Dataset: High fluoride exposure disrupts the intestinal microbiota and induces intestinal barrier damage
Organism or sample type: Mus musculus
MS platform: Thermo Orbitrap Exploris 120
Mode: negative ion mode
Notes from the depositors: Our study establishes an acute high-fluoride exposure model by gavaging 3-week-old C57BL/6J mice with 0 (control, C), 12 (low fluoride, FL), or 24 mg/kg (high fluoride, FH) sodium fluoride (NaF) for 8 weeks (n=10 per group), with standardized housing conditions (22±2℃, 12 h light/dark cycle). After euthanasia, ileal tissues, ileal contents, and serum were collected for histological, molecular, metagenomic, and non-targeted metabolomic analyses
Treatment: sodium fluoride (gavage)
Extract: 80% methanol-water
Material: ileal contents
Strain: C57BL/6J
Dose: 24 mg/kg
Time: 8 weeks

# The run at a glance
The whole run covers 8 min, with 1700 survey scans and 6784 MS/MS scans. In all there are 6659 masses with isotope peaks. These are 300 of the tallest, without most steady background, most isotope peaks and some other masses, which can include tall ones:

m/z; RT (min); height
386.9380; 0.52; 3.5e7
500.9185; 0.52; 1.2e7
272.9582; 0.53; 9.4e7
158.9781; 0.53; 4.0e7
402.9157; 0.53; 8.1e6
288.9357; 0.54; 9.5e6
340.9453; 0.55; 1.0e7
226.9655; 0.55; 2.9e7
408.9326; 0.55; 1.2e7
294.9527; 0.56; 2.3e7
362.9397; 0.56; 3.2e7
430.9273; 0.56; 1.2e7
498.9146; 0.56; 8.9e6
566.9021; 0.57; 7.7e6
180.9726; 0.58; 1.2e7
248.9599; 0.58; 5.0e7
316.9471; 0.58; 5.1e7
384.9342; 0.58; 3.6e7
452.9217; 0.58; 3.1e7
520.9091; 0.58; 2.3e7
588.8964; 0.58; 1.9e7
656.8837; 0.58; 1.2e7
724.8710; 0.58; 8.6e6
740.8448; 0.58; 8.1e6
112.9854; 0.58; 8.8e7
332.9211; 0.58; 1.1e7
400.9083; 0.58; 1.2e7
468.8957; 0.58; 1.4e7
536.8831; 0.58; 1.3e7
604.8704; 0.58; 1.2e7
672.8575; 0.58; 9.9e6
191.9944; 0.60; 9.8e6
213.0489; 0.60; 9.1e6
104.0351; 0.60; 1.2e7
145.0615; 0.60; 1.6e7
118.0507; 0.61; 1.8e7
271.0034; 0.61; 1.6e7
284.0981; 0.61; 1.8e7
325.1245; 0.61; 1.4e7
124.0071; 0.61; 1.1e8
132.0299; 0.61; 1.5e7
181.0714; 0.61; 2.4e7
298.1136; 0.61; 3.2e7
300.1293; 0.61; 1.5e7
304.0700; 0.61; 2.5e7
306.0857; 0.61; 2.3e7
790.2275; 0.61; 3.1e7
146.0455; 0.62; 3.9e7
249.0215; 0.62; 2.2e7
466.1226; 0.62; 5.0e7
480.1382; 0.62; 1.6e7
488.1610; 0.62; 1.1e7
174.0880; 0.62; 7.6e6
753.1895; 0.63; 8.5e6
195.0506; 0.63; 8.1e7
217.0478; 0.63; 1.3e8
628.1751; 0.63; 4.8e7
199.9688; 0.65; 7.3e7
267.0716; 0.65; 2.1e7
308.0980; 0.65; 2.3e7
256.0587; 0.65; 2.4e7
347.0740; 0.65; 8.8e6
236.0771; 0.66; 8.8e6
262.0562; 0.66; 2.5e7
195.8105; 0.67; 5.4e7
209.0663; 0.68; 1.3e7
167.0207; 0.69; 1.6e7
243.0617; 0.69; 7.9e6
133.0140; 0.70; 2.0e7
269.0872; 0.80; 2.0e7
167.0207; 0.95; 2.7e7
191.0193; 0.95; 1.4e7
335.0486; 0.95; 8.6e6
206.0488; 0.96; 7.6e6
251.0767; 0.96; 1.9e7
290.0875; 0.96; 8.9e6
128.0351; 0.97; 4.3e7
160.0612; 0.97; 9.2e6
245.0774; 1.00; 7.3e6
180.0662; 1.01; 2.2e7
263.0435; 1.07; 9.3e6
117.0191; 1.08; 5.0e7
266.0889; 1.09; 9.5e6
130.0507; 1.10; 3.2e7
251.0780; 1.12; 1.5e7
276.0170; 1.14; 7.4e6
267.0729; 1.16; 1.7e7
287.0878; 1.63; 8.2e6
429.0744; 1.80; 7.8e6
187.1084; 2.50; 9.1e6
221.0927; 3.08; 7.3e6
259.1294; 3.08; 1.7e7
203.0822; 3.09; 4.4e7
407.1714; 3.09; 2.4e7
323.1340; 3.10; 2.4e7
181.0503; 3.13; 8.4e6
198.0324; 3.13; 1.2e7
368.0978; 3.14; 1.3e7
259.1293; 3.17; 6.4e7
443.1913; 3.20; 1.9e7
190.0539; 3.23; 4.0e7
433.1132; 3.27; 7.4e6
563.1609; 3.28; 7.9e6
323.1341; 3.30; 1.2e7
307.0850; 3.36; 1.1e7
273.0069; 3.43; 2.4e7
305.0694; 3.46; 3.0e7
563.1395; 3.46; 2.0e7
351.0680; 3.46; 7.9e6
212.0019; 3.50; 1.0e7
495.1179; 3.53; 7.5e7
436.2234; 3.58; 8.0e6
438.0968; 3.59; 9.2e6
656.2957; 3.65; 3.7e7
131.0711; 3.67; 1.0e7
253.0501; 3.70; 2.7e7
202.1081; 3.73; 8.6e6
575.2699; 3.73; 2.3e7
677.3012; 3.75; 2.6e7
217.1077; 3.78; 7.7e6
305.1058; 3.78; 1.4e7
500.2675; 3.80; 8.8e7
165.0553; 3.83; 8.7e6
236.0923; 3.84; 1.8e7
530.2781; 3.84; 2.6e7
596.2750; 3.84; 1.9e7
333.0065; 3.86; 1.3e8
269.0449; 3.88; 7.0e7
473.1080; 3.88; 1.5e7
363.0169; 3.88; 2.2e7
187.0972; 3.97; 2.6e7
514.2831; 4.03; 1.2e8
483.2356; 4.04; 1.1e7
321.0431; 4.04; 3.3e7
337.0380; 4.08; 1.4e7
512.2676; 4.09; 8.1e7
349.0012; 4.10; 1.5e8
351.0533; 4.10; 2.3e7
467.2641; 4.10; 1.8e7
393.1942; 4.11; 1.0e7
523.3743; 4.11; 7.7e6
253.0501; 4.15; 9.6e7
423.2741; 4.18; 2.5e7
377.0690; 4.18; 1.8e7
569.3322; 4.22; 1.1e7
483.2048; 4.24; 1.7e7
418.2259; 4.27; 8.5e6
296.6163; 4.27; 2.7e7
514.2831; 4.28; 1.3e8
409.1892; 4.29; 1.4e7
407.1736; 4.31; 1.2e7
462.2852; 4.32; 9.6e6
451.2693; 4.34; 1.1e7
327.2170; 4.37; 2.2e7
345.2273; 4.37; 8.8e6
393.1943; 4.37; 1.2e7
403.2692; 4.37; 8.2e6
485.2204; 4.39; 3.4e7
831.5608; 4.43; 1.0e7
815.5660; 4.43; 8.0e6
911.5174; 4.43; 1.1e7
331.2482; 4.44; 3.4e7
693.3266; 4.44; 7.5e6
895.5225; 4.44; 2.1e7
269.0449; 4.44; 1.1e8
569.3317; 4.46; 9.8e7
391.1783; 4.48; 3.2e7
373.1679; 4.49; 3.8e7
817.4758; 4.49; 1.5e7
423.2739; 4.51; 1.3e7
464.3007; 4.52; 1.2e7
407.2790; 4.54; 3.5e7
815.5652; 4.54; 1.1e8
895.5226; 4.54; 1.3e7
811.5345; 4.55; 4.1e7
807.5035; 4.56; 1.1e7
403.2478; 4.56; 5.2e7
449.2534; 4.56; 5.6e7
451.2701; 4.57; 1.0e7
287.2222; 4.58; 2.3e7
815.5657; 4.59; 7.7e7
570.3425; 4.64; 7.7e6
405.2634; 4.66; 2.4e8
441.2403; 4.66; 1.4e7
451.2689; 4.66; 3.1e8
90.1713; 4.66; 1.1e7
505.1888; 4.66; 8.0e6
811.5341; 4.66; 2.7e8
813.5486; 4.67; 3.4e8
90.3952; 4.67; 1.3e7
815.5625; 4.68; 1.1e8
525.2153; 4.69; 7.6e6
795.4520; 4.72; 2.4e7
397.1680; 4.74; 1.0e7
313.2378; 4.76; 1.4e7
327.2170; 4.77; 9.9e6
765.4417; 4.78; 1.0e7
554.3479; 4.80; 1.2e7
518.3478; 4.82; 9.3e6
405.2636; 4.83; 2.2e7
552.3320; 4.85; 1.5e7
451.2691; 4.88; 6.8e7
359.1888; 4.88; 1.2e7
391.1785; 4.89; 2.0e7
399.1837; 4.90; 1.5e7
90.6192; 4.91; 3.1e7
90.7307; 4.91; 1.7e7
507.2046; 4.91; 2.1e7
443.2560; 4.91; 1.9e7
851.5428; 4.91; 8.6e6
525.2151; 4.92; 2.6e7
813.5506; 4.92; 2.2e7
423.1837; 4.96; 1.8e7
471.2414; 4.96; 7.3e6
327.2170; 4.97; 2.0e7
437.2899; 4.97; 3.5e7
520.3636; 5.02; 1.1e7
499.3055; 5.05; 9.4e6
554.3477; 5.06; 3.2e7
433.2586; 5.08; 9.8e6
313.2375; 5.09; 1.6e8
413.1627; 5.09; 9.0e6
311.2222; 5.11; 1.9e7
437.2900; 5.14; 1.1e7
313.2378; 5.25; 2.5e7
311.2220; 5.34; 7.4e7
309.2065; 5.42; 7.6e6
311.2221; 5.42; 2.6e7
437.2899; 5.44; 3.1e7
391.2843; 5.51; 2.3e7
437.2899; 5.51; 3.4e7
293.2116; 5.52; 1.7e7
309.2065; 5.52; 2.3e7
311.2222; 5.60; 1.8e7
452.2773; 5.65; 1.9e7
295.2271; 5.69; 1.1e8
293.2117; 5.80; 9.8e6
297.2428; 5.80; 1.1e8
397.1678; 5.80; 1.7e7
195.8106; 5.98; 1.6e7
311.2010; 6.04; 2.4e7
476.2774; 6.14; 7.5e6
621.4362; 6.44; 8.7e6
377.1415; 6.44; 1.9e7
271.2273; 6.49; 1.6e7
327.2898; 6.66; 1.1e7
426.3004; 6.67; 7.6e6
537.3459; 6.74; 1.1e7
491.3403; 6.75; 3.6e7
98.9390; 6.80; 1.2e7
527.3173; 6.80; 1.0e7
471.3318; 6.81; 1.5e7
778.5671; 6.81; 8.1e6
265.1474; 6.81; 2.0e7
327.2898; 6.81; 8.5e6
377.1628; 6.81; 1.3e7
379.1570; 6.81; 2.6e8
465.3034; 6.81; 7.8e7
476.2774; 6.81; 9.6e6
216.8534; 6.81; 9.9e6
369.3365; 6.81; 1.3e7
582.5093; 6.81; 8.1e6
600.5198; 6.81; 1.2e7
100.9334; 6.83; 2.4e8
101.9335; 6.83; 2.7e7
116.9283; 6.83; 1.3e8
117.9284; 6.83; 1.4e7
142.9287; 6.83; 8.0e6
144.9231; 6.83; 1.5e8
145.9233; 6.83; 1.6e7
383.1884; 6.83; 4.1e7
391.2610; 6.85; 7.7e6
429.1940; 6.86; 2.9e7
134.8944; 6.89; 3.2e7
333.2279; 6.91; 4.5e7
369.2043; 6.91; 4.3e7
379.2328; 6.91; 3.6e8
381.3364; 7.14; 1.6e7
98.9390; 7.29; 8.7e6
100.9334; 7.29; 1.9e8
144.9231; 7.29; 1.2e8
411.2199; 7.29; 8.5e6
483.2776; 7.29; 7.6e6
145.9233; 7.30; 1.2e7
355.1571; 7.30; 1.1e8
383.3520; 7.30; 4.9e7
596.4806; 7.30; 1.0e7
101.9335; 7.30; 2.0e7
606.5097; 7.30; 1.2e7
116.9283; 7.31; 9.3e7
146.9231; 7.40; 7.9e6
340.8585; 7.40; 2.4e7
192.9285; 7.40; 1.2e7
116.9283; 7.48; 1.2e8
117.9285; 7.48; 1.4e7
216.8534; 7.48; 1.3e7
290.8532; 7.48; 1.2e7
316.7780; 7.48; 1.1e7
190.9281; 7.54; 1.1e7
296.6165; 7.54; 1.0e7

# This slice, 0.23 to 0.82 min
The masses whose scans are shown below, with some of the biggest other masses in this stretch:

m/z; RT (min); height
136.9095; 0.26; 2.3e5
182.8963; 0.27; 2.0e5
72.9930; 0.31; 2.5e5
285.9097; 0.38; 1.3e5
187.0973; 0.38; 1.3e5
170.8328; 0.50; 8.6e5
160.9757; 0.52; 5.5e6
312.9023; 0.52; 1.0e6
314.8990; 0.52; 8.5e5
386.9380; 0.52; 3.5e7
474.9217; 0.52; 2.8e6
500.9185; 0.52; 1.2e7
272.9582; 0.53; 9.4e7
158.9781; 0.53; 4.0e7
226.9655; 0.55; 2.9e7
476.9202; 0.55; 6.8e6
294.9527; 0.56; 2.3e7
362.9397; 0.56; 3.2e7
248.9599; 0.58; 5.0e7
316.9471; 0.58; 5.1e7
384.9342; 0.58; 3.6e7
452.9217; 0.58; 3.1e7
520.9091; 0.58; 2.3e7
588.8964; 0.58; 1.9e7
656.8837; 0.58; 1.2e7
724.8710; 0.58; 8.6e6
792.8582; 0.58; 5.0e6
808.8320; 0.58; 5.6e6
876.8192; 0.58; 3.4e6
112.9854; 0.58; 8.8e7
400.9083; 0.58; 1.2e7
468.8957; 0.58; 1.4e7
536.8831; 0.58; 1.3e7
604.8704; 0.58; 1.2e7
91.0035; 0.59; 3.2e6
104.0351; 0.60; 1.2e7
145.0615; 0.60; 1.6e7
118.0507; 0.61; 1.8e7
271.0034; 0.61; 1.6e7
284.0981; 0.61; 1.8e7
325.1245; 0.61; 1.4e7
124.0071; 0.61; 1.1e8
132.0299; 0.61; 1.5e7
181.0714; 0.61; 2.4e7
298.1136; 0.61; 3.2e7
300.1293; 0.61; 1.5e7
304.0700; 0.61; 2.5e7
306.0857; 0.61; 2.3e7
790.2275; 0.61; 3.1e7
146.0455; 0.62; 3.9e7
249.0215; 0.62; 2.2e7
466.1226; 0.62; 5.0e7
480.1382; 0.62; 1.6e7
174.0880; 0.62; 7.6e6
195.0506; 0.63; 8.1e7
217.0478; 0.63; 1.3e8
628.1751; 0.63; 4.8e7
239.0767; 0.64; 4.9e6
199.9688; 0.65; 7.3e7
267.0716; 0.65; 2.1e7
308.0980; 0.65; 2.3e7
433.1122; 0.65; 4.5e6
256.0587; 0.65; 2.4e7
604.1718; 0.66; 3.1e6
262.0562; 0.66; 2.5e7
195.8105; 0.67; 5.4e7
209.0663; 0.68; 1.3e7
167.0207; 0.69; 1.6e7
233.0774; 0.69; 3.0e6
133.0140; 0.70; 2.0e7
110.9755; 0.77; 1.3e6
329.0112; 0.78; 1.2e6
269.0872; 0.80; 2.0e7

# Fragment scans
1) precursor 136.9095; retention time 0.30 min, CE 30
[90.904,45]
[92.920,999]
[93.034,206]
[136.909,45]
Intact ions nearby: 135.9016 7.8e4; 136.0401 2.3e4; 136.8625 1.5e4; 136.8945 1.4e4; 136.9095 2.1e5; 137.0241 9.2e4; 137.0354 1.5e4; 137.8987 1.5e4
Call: Neutral losses: CO2 to 92.920. No confident formula. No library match.

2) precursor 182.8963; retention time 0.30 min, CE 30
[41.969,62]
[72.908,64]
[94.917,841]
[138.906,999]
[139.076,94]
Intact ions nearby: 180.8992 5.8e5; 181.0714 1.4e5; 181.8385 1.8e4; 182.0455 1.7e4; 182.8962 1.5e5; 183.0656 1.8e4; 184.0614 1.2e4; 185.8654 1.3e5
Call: Neutral losses: CO2 to 138.906. No confident formula. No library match.

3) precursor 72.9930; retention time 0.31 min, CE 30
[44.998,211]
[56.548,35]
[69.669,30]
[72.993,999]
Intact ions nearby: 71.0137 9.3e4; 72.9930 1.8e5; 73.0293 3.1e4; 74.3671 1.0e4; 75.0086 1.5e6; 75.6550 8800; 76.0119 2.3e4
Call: Ion formula C2HO3-; adduct and structure open. This scan alone may not settle the call.
Fragment ions:
- 44.998: CHO2-
- 72.993: C2HO3- (precursor)
Structure candidates for C2H2O3 [M-H]-, most likely first:
- 0.19 glyoxylate, O=CC(=O)O
- 0.81 not listed

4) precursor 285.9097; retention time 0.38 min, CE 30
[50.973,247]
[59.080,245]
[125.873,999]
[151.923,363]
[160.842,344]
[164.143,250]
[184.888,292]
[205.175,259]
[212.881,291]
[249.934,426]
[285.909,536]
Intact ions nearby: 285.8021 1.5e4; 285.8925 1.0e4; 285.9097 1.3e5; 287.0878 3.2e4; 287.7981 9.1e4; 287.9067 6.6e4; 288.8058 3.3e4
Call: Likely inorganic or metal-containing ion.

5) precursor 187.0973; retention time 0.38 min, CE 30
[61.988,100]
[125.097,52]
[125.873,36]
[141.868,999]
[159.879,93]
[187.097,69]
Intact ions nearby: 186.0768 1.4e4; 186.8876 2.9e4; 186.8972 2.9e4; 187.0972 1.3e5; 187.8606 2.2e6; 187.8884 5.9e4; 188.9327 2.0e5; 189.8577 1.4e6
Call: Likely inorganic or metal-containing ion. The spectrum may be mixed.

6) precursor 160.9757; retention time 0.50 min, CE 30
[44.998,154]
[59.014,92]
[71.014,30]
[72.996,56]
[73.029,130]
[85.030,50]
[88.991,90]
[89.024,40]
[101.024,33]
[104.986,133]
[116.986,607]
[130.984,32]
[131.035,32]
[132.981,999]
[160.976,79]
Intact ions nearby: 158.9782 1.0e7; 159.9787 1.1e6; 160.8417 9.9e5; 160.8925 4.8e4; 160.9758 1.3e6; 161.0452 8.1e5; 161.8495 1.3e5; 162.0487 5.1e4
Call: Neutral losses: CO to 132.981, CO2 to 116.986. Candidate ion formulas, none certain: C4H2ClN2O3- 0.21. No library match. The spectrum may be mixed.

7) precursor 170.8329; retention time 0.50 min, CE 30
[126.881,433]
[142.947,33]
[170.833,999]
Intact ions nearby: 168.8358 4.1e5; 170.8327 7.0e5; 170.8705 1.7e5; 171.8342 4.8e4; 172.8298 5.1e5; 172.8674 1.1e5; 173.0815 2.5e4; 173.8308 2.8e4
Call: Likely inorganic or metal-containing ion.

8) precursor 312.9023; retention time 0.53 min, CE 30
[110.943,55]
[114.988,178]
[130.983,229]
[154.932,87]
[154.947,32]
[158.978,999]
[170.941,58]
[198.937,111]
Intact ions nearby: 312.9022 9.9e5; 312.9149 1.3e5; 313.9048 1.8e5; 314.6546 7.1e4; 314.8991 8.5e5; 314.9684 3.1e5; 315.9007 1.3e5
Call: Likely inorganic or metal-containing ion.

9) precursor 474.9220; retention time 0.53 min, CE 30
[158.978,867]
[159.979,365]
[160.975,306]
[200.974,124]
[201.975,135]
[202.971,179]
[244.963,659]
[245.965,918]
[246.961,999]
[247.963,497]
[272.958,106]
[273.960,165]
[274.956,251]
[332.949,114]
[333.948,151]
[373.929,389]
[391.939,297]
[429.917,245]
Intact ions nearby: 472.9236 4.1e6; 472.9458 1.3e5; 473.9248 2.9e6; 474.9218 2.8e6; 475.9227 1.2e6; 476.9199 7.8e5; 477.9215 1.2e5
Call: Likely inorganic or metal-containing ion.

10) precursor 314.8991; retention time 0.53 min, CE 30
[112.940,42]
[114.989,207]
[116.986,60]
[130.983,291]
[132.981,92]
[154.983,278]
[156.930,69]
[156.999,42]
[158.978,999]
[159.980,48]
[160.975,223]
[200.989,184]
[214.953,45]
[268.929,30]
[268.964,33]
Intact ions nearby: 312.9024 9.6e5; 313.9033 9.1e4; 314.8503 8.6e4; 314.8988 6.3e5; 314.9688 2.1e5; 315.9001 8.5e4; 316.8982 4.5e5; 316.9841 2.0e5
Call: Likely inorganic or metal-containing ion.

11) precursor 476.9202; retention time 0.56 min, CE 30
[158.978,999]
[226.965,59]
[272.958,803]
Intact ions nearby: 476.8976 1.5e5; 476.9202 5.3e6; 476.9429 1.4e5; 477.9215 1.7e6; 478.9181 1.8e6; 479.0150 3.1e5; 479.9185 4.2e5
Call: Likely inorganic or metal-containing ion.

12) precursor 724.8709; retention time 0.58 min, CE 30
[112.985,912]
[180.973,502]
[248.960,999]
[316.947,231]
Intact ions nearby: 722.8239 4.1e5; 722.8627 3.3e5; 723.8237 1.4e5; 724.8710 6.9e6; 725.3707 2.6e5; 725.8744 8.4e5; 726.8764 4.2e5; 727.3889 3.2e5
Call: Likely salt cluster ion: C11H7O18F6Na8-.

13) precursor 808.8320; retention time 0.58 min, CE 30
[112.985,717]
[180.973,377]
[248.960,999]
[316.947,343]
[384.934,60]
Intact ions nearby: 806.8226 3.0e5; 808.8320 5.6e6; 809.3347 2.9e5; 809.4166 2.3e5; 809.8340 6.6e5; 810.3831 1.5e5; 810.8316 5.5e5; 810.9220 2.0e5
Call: Likely salt cluster ion: C12H12O24Na10K-.

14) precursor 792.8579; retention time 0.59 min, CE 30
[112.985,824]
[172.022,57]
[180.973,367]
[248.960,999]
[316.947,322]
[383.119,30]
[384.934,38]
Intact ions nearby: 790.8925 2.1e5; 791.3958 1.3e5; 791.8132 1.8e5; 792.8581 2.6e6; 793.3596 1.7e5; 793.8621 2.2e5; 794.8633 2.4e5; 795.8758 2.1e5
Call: Likely salt cluster ion: C12H8O20F6Na9-.

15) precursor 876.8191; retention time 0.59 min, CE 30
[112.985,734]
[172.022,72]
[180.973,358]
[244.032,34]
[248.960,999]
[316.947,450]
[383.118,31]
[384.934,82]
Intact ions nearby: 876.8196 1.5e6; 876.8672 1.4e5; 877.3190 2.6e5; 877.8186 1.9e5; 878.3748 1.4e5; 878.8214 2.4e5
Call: Likely salt cluster ion: C13H13O26Na11K-.

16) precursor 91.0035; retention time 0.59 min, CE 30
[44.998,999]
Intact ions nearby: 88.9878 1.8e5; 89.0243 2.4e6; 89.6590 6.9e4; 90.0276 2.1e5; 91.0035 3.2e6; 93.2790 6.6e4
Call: Ion formula C2H3O4-; adduct and structure open. Another ion of the same compound would help confirm this.
Fragment ions:
- 44.998: CHO2-

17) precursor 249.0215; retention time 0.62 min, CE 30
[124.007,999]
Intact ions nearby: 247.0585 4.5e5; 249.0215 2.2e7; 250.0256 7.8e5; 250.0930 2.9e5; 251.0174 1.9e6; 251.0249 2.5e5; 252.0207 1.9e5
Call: Ion formula C4H13N2O6S2-; adduct and structure open. Likely class: Organic sulfonic acids and derivatives. Another ion of the same compound would help confirm this.
Fragment ions:
- 124.007: C2H6NO3S-

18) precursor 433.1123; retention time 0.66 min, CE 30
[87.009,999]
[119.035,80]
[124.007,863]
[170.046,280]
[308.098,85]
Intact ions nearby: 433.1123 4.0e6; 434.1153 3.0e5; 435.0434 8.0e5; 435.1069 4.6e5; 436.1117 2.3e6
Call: Candidate ion formulas, none certain: C15H22N4O9P- 0.80. The first would be C15H23N4O9P as [M-H]-. Assuming C15H22N4O9P-: assigned product ions: 170.046 C7H8NO4-, 119.035 C4H7O4-, 87.009 C3H3O3-. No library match.

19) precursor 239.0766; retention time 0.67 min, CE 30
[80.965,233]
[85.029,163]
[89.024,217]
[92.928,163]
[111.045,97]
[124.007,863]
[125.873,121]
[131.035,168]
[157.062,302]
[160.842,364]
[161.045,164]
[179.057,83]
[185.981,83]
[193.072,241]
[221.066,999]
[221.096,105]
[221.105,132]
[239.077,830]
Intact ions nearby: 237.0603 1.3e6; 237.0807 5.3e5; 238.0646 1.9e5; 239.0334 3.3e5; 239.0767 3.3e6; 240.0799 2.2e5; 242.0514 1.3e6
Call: Ion formula C8H15O8-; adduct and structure open.

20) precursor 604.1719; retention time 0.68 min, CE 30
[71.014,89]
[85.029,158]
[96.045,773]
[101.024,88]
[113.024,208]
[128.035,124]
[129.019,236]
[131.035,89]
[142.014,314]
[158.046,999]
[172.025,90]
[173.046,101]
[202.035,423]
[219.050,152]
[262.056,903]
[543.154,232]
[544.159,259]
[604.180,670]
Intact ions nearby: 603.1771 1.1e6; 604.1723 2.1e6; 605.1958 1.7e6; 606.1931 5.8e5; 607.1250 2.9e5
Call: Fragments with one fitting formula: 173.046 C8H5N4O-, 172.025 C6H6NO5-, 158.046 C6H8NO4-, 142.014 C5H4NO4-, 131.035 C5H7O4-, 129.019 C5H5O4-, 128.035 C5H6NO3-, 113.024 C5H5O3-, 101.024 C4H5O3-, 96.045 C5H6NO-, 85.029 C4H5O2-, 71.014 C3H3O2-. Commonly read as 113.024 (hexuronic acid or hexose fragment), though other structures fit. No confident formula. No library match.

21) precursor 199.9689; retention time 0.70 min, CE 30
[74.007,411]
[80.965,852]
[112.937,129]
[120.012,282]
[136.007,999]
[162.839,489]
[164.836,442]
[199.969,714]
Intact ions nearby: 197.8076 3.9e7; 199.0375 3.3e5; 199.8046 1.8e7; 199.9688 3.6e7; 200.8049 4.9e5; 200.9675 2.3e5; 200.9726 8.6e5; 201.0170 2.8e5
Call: C3H7NO5S2, seen as [M-H]-; assigned to Cysteine-S-sulfate, NC(CSS(=O)(=O)O)C(=O)O. Likely class: Carboxylic acids and derivatives.
Fragment ions:
- 74.007: C2H4NS-
- 80.965: HO3S-
- 112.937: HO3S2-
- 120.012: C3H6NO2S-
- 136.007: C3H6NO3S-
- 199.969: C3H6NO5S2- (precursor)
Structure candidates for C3H7NO5S2 [M-H]-, most likely first:
- 0.92 Cysteine-S-sulfate, NC(CSS(=O)(=O)O)C(=O)O
- 0.08 not listed

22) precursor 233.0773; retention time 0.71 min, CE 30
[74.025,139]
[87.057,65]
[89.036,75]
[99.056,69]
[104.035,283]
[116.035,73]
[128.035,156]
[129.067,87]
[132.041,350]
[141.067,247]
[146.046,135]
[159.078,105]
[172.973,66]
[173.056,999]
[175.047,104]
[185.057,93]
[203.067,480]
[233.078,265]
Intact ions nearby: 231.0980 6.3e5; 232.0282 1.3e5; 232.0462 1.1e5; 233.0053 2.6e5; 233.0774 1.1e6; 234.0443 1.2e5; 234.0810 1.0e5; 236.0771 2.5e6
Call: Ion formula C8H13N2O6-; adduct and structure open. Likely class: Carboxylic acids and derivatives.
Fragment ions:
- 74.025: C2H4NO2-
- 87.057: C3H7N2O-
- 89.036: C2H5N2O2-
- 99.056: C4H7N2O-
- 104.035: C3H6NO3-
- 116.035: C4H6NO3-
- 128.035: C5H6NO3-
- 129.067: C5H9N2O2-
- 141.067: C6H9N2O2-
- 146.046: C5H8NO4-
- 159.078: C6H11N2O3-
- 173.056: C6H9N2O4-
- 185.057: C7H9N2O4-
- 203.067: C7H11N2O5-
- 233.078: C8H13N2O6- (precursor)

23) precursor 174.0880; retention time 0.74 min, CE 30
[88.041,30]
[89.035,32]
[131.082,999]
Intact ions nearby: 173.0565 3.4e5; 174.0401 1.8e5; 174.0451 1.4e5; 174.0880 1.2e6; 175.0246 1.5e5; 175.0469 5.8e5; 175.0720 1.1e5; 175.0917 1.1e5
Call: C6H12N3O3-; most likely C6H13N3O3 as [M-H]-. No structure assigned. Likely class: Carboxylic acids and derivatives.
Fragment ions:
- 131.082: C5H11N2O2-

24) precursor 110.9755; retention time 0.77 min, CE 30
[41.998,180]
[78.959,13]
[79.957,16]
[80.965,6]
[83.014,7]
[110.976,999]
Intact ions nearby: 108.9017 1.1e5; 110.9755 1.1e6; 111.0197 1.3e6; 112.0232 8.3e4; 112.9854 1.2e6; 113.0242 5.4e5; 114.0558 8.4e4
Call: Ion formula CH3O4S-; adduct and structure open. The spectrum may be mixed.

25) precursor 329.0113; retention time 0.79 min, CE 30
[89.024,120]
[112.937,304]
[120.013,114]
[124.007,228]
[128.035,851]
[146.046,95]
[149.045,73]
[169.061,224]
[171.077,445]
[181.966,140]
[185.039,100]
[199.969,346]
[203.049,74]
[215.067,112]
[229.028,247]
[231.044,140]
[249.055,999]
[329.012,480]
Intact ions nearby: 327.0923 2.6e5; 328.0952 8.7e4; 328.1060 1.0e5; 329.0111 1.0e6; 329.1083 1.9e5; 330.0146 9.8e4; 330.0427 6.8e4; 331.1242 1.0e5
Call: C8H13N2O8S2-; most likely C8H14N2O8S2 as [M-H]-. No structure assigned. Likely class: Carboxylic acids and derivatives.
Fragment ions:
- 89.024: C3H5O3-
- 112.937: HO3S2-
- 120.013: C3H6NO2S-
- 124.007: C2H6NO3S-
- 128.035: C5H6NO3-
- 146.046: C5H8NO4-
- 149.045: C5H9O5-
- 169.061: C7H9N2O3-
- 171.077: C7H11N2O3-
- 185.039: C7H9N2O2S-
- 199.969: C3H6NO5S2-
- 203.049: C7H11N2O3S-
- 215.067: C8H11N2O5-
- 229.028: C8H9N2O4S-
- 231.044: C8H11N2O4S-
- 249.055: C8H13N2O5S-
- 329.012: C8H13N2O8S2- (precursor)
Structure candidates for C8H14N2O8S2 [M-H]-, most likely first:
- 0.22 NC(CCC(=O)NC(CSS(=O)(=O)O)C(=O)O)C(=O)O (in silico)
- 0.03 NC(CSS(=O)(=O)O)C(=O)NC(CCC(=O)O)C(=O)O
- 0.75 not listed

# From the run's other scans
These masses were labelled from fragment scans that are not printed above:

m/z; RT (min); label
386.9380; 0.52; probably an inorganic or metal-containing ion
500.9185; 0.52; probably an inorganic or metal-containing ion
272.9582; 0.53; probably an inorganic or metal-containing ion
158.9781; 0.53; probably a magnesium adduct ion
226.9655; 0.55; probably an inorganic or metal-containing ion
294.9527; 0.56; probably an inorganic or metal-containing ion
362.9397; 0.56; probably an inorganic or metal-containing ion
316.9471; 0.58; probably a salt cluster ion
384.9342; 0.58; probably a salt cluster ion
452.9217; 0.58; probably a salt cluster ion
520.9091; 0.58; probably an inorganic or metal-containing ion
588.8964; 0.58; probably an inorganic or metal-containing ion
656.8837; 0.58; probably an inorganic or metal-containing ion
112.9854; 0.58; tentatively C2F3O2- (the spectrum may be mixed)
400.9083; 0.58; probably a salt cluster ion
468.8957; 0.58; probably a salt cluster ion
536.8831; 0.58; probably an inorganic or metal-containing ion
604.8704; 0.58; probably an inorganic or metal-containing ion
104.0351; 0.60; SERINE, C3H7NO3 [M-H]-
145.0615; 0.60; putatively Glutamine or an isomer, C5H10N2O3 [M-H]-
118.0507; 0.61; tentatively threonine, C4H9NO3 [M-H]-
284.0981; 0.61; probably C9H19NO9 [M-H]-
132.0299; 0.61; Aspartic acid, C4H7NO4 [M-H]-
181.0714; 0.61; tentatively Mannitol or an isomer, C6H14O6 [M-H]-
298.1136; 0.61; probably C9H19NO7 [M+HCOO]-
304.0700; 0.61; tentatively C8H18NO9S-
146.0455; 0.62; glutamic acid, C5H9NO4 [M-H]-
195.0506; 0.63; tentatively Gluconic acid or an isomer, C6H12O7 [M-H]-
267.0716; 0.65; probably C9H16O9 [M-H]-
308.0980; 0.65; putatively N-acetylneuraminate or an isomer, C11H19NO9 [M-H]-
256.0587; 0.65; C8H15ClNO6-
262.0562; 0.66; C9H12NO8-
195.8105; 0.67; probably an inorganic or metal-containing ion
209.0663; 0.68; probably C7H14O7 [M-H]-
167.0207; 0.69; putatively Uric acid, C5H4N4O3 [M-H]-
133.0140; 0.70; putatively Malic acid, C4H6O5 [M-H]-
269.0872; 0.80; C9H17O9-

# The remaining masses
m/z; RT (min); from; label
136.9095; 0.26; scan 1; unknown
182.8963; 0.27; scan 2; unknown
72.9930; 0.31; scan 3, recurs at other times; probably C2HO3- (perhaps background, or a peak's tail)
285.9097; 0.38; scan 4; probably an inorganic or metal-containing ion
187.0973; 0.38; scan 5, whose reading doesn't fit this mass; unknown
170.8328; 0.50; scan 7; probably an inorganic or metal-containing ion
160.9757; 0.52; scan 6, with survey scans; probably an isotope peak of 158.9781
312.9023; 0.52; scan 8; probably an inorganic or metal-containing ion
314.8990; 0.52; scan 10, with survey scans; probably an isotope peak of 312.9023
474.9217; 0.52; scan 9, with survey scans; probably an isotope peak of 472.9236
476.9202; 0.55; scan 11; probably an inorganic or metal-containing ion
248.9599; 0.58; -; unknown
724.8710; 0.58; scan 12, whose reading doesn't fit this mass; unknown
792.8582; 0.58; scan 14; probably a salt cluster ion
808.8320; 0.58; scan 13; probably a salt cluster ion
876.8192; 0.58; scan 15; probably a salt cluster ion
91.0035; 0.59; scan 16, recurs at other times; probably C2H3O4- (perhaps background, or a peak's tail)
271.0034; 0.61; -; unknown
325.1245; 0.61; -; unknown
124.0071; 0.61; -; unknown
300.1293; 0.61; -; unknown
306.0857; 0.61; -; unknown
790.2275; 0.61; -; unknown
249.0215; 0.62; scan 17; probably C4H13N2O6S2-
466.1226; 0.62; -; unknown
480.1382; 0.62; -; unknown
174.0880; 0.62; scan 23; probably C6H13N3O3 [M-H]-
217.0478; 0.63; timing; probably [M+Cl]- of the molecule that gives 181.0714 (tentatively Mannitol or an isomer)
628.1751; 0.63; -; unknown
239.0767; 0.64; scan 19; probably C8H15O8-
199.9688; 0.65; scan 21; Cysteine-S-sulfate, C3H7NO5S2 [M-H]-
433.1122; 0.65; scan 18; unknown
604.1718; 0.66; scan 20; unknown
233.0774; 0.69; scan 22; C8H13N2O6-
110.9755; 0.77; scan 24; probably CH3O4S- (the spectrum may be mixed)
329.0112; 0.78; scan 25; probably C8H14N2O8S2 [M-H]-

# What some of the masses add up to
- At 0.61 min, 2 masses probably come from one molecule, tentatively Mannitol or an isomer (C6H14O6): 181.0714 [M-H]- and 217.0478 [M+Cl]-.